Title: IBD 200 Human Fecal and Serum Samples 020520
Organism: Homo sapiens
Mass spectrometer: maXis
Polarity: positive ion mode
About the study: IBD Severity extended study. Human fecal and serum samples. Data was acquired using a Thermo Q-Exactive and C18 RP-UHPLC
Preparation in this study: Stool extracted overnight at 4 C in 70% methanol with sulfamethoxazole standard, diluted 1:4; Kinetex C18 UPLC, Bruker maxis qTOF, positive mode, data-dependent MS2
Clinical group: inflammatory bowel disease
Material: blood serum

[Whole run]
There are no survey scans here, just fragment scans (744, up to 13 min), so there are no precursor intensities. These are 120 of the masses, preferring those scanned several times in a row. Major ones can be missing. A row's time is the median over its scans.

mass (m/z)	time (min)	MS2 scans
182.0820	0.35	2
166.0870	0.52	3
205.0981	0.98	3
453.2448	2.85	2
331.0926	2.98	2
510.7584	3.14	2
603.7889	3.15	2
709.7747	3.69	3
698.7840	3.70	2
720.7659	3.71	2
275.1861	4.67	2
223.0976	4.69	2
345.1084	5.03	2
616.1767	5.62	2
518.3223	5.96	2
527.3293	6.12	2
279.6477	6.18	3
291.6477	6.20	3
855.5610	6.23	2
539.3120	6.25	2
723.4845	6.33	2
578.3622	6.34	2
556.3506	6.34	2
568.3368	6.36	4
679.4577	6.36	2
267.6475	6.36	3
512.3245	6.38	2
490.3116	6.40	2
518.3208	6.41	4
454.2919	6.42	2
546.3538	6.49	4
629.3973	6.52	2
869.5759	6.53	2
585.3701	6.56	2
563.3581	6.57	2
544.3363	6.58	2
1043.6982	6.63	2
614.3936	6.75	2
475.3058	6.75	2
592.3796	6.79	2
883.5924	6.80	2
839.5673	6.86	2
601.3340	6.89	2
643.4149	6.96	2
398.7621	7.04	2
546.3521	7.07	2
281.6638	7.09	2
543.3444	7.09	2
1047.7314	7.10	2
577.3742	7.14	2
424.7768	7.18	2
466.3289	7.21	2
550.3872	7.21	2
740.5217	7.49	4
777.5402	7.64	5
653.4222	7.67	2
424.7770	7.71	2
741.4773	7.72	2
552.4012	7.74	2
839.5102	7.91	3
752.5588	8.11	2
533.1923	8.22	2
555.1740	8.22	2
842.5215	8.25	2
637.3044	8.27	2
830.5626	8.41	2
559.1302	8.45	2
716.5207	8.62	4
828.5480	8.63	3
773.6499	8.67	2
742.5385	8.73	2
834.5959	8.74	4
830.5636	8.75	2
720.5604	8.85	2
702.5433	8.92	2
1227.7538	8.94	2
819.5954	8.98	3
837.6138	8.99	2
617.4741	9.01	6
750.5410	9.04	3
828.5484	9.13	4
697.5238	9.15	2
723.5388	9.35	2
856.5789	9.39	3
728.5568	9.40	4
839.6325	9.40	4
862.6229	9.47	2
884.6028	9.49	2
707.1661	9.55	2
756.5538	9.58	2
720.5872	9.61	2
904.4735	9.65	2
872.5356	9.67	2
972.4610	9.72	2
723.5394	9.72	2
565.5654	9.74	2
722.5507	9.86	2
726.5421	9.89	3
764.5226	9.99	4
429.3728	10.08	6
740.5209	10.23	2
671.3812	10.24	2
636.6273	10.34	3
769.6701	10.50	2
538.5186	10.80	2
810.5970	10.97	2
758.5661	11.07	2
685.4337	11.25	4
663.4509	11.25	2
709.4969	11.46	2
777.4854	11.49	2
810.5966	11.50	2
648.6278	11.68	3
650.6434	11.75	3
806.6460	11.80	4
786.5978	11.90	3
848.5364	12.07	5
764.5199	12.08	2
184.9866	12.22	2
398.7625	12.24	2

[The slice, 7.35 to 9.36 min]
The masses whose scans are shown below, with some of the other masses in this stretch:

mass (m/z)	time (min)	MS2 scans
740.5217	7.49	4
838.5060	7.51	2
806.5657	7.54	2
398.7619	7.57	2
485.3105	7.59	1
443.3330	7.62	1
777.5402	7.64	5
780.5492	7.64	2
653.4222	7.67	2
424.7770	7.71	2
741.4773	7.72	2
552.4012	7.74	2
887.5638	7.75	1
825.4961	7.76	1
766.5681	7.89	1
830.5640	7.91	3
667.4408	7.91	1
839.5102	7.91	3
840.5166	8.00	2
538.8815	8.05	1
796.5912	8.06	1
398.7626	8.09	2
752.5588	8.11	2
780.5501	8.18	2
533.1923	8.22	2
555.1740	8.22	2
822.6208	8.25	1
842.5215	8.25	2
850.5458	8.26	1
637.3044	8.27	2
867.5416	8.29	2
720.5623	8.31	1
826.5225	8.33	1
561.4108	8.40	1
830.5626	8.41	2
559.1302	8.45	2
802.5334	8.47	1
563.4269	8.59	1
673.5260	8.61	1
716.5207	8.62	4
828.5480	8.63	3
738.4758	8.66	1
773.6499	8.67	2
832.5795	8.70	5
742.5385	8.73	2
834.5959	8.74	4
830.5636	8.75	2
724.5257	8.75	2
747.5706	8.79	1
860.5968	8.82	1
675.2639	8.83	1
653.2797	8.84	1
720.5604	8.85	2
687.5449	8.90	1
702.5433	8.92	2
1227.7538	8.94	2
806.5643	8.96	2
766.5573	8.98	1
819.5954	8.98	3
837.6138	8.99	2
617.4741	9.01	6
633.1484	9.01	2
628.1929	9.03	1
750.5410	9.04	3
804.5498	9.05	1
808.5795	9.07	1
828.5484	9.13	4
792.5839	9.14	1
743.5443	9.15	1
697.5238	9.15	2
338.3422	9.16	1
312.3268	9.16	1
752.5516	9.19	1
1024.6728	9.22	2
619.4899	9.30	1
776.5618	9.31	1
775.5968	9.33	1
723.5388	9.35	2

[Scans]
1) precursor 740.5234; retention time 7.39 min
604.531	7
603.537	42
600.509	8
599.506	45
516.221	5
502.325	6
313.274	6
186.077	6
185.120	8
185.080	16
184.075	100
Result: Ion formula C41H75NO8P+; adduct and structure open. Class: Glycerophospholipids.
Peak assignments: 185.120 = C10H17O3+; 313.274 = C19H37O3+; 599.506 = C39H67O4+

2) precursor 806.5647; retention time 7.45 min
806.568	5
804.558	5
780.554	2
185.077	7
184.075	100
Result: Lipid: PC 38:6 (C46H80NO8P, [M+H]+).

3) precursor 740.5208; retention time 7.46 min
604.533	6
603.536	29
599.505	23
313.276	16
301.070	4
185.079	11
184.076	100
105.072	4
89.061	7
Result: Ion formula probably C41H75NO8P+.
Peak assignments: 105.072 = C8H9+; 313.276 = C19H37O3+; 599.505 = C39H67O4+; 604.533 = C38H70NO4+

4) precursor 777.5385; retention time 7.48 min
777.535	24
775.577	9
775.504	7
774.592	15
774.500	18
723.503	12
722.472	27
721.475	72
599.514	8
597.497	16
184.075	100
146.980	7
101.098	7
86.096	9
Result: Low-mass fragments fit 101.098 C6H13O+, 86.096 C5H12N+.

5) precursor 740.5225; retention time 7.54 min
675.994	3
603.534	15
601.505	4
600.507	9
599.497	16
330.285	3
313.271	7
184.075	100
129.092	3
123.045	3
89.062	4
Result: Ion formula probably C41H75NO8P+. This scan alone may not settle the call.
Peak assignments: 600.507 = C38H66NO4+

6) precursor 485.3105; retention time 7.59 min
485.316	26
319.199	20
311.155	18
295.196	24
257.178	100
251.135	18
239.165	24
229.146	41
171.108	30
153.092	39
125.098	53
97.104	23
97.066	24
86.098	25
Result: Low-mass fragments fit 125.098 C8H13O+, 86.098 C5H12N+. Often a marker: 86.098 (leucine or isoleucine immonium); isomers are possible.

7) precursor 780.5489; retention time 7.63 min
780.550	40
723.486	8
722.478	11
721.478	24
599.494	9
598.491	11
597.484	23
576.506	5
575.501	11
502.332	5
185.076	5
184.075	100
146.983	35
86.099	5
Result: Ion formula probably C42H80NNaO8P+. Class: Glycerophospholipids.
Peak assignments: 146.983 = C2H5NaO4P+; 721.478 = C39H71NaO8P+ (loss of C3H9N); 722.478 = C38H70NNaO8P+ (loss of C4H10); 780.550 = C42H80NNaO8P+ (precursor)

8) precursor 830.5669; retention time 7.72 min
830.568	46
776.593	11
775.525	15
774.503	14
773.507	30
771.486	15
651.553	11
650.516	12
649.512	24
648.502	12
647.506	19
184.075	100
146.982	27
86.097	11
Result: Ion formula probably C48H81NO8P+.
Peak assignments: 86.097 = C5H12N+; 830.568 = C48H81NO8P+ (precursor)

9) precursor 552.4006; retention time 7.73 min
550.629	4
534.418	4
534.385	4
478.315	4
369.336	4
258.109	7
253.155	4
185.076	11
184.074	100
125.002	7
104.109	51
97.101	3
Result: Level 3: LPC 20:0 | C28H58NO7P | [M+H]+.
Peak assignments: 104.109 = C5H14NO+; 125.002 = C2H6O4P+

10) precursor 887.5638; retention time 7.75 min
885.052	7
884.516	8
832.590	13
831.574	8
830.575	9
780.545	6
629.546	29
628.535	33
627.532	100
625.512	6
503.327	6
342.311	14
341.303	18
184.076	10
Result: Tentatively the lipid PI 38:4 (C47H83O13P, [M+H]+).
Peak assignments: 503.327 = C26H47O9+

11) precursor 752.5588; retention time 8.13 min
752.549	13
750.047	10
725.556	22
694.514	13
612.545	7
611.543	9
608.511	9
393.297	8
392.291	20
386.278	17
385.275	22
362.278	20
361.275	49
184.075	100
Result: Ion formula probably C43H79NO7P+.
Peak assignments: 361.275 = C23H37O3+; 611.543 = C41H71O3+; 725.556 = C42H78O7P+ (loss of HCN)

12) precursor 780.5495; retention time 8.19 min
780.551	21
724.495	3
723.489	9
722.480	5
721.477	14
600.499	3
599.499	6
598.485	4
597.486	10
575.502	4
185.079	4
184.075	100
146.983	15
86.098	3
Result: Ion formula probably C42H80NNaO8P+.
Peak assignments: 146.983 = C2H5NaO4P+; 780.551 = C42H80NNaO8P+ (precursor)

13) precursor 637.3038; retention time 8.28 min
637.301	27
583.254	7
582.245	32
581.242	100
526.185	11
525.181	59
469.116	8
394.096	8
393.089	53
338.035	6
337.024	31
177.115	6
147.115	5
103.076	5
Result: Ion formula probably C33H51O8P2+.

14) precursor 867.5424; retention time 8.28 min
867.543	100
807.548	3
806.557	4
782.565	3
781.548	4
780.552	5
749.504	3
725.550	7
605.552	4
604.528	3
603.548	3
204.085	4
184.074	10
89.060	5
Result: Mass differences fit C3H2O3 to 781.548. Low-mass fragments fit 89.060 C4H9O2+. Often a marker: 89.060 (polyethylene glycol unit); isomers are possible.

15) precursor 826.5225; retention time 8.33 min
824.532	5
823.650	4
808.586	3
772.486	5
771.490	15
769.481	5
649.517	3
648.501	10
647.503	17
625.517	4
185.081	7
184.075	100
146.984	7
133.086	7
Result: Ion formula probably C44H77NO11P+.
Peak assignments: 771.490 = C41H72O11P+ (loss of C3H5N); 772.486 = C40H71NO11P+ (loss of C4H6)

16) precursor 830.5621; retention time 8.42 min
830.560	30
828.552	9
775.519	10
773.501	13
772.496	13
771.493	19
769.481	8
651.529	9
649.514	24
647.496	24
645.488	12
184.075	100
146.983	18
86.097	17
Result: Ion formula probably C48H81NO8P+.
Peak assignments: 86.097 = C5H12N+; 645.488 = C36H70O7P+; 772.496 = C44H71NO8P+ (loss of C4H10)

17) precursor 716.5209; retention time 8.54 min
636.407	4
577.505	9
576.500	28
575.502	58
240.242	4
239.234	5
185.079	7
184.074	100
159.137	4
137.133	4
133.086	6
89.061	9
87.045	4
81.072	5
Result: Ion formula C39H75NO8P+; adduct and structure open. Class: Glycerophospholipids.
Peak assignments: 81.072 = C6H9+; 137.133 = C10H17+

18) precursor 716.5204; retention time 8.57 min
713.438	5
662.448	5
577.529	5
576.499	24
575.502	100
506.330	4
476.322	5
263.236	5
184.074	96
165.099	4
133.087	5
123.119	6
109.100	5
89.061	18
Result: Ion formula C39H75NO8P+; adduct and structure open. Class: Glycerophospholipids.
Peak assignments: 123.119 = C9H15+; 506.330 = C25H49NO7P+; 577.529 = C37H69O4+

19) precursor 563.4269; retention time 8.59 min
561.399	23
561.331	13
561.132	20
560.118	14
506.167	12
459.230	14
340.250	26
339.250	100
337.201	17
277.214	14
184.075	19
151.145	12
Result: Ion formula probably C32H60NaO6+. This scan alone may not settle the call.

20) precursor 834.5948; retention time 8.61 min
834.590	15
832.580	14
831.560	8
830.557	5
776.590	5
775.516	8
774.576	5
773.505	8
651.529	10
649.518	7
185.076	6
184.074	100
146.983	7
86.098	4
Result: Likely the lipid PC 40:6 (C48H84NO8P, [M+H]+). This scan alone may not settle the call.
Peak assignments: 86.098 = C5H12N+; 649.518 = C36H74O7P+

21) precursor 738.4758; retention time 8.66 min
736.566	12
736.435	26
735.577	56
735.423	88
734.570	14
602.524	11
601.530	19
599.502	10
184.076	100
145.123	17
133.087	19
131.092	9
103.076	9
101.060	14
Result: Not annotated.

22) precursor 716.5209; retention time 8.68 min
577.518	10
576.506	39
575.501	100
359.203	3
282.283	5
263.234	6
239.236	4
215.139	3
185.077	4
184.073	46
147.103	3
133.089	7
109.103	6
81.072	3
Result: Ion formula C39H75NO8P+; adduct and structure open. Class: Glycerophospholipids.
Peak assignments: 109.103 = C8H13+; 282.283 = C18H36NO+

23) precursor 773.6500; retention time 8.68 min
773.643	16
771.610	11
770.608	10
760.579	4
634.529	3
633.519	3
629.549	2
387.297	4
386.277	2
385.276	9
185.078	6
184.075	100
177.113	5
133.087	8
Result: sphingomyelin; SM 39:1;O2; C44H89N2O6P; [M+H]+. Only the total of carbons and double bonds is known.

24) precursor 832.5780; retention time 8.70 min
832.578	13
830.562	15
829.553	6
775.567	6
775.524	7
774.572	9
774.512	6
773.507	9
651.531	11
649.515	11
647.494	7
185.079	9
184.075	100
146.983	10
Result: Ion C48H83NO8P+, likely [M+H]+ of C48H82NO8P; structure open.
Peak assignments: 774.512 = C44H73NO8P+ (loss of C4H10); 775.567 = C46H80O7P+ (loss of C2H3NO)

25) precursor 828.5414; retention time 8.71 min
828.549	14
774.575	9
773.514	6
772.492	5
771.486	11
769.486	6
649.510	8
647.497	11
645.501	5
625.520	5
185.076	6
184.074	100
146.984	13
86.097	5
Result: Tentatively CCCCCC=CCC1C(=CC2OC2CCCC(=O)OC(COC(=O)CCCCCCCCCCCCCCC)COP(=O)([O-])OCC[N+](C)(C)C)C(=O)CC1O or a related isomer (C44H78NO11P, [M+H]+).
Peak assignments: 86.097 = C5H12N+; 649.510 = C39H69O7+; 771.486 = C41H72O11P+ (loss of C3H7N); 828.549 = C44H79NO11P+ (precursor)
Ranked candidates for C44H78NO11P [M+H]+: CCCCCC=CCC1C(=CC2OC2CCCC(=O)OC(COC(=O)CCCCCCCCCCCCCCC)COP(=O)([O-])OCC[N+](C)(C)C)C(=O)CC1O: 0.40; CCC=CCC(O)C=CC1C2CC(OO2)C1CC=CCCCC(=O)OC(COC(=O)CCCCCCCCCCCCCCC)COP(=O)([O-])OCC[N+](C)(C)C: 0.06; none of these: 0.54

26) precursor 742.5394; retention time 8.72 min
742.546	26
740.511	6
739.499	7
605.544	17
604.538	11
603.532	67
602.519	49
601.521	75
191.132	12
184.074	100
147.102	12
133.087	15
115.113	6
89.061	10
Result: Ion formula probably C41H77NO8P+.
Peak assignments: 115.113 = C7H15O+; 147.102 = C7H15O3+; 601.521 = C39H69O4+; 602.519 = C38H68NO4+; 742.546 = C41H77NO8P+ (precursor)

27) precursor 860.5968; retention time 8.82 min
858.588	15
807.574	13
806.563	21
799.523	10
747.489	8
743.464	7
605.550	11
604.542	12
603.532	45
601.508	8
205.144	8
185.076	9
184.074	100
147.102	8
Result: Ion formula probably C46H87NO11P+. This scan alone may not settle the call.
Peak assignments: 147.102 = C7H15O3+; 205.144 = C10H21O4+; 601.508 = C35H69O7+; 747.489 = C39H72O11P+; 806.563 = C42H81NO11P+ (loss of C4H6)

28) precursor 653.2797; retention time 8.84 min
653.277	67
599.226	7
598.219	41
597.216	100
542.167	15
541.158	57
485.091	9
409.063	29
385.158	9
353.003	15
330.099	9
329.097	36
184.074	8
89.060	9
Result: Low-mass fragments fit 89.060 C4H9O2+.

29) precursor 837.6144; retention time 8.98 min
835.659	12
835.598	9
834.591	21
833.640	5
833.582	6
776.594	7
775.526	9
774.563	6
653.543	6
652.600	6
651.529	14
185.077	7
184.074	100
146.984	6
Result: Ion formula probably C47H86N2O8P+.
Peak assignments: 146.984 = C4H4O4P+

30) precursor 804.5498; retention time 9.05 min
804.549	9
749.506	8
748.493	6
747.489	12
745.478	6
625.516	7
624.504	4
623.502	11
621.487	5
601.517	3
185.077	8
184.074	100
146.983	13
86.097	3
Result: Likely the lipid PC 38:7 (C46H78NO8P, [M+H]+). This scan alone may not settle the call.

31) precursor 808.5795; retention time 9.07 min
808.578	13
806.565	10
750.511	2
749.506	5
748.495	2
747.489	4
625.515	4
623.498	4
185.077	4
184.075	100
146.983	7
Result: Tentatively the lipid PC 38:6 (C46H80NO8P, [M+H]+). The selected precursor is its M+2 isotope peak.

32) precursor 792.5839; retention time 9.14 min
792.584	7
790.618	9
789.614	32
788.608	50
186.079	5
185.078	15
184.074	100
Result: Ion C46H83NO7P+, likely [M+H]+ of C46H82NO7P; structure open.

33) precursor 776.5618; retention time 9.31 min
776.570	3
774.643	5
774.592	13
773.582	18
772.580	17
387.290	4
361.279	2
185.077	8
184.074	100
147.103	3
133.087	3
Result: Ion formula probably C45H79NO7P+. Class: Glycerophospholipids. This scan alone may not settle the call.

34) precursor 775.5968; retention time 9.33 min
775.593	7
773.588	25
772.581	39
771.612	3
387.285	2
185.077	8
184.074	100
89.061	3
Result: Ion formula probably C42H84N2O8P+.

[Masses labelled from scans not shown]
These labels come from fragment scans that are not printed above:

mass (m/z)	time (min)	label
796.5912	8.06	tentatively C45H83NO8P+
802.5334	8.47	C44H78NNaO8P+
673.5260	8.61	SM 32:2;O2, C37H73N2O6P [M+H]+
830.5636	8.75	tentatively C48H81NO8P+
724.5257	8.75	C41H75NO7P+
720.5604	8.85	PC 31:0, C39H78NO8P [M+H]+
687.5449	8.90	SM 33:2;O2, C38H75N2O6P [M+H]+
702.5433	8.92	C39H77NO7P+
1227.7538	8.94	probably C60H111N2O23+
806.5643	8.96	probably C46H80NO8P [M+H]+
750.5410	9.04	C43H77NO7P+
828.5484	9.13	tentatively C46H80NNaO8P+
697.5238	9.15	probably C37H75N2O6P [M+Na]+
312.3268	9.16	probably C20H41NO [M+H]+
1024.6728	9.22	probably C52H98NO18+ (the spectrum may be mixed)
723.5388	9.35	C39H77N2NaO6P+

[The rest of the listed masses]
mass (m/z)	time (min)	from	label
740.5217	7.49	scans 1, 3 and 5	C41H75NO8P+
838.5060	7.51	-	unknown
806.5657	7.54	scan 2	PC 38:6, C46H80NO8P [M+H]+
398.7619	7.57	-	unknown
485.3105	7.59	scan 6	unknown
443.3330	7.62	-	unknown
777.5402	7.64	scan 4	unknown
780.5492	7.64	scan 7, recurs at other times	tentatively C42H80NNaO8P+ (perhaps background, or a peak's tail)
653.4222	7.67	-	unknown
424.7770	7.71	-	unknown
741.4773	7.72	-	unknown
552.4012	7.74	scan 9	LPC 20:0, C28H58NO7P [M+H]+
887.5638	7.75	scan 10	tentatively PI 38:4, C47H83O13P [M+H]+
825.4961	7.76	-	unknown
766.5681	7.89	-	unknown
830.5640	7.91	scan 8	tentatively C48H81NO8P+
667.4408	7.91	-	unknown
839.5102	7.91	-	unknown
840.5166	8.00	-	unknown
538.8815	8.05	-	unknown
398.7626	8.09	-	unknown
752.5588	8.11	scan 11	tentatively C43H79NO7P+
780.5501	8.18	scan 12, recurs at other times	tentatively C42H80NNaO8P+ (perhaps background, or a peak's tail)
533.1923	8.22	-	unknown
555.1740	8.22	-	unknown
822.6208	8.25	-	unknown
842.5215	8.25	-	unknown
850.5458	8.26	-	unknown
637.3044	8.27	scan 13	tentatively C33H51O8P2+
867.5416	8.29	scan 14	unknown
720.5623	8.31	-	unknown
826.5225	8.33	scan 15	tentatively C44H77NO11P+
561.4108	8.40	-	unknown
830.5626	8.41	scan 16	tentatively C48H81NO8P+
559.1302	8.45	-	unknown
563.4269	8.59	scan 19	tentatively C32H60NaO6+
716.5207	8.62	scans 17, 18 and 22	C39H75NO8P+
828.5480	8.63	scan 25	tentatively CCCCCC=CCC1C(=CC2OC2CCCC(=O)OC(COC(=O)CCCCCCCCCCCCCCC)COP(=O)([O-])OCC[N+](C)(C)C)C(=O)CC1O or an isomer, C44H78NO11P [M+H]+
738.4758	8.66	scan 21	unknown
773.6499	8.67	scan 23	SM 39:1;O2, C44H89N2O6P [M+H]+
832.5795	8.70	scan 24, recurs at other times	probably C48H82NO8P [M+H]+ (perhaps background, or a peak's tail)
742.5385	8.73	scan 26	tentatively C41H77NO8P+
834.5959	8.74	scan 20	likely PC 40:6, C48H84NO8P [M+H]+
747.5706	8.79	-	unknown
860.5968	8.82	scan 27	tentatively C46H87NO11P+
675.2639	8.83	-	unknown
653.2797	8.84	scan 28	unknown
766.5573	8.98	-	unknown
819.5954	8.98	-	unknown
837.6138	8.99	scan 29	tentatively C47H86N2O8P+
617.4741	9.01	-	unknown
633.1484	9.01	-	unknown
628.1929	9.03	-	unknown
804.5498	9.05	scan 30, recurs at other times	likely PC 38:7, C46H78NO8P [M+H]+ (perhaps background, or a peak's tail)
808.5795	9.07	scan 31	perhaps an isotope peak of C46H81NO8P+
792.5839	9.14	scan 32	probably C46H82NO7P [M+H]+
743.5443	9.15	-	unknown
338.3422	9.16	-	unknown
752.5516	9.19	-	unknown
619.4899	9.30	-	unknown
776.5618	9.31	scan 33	tentatively C45H79NO7P+
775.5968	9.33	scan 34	tentatively C42H84N2O8P+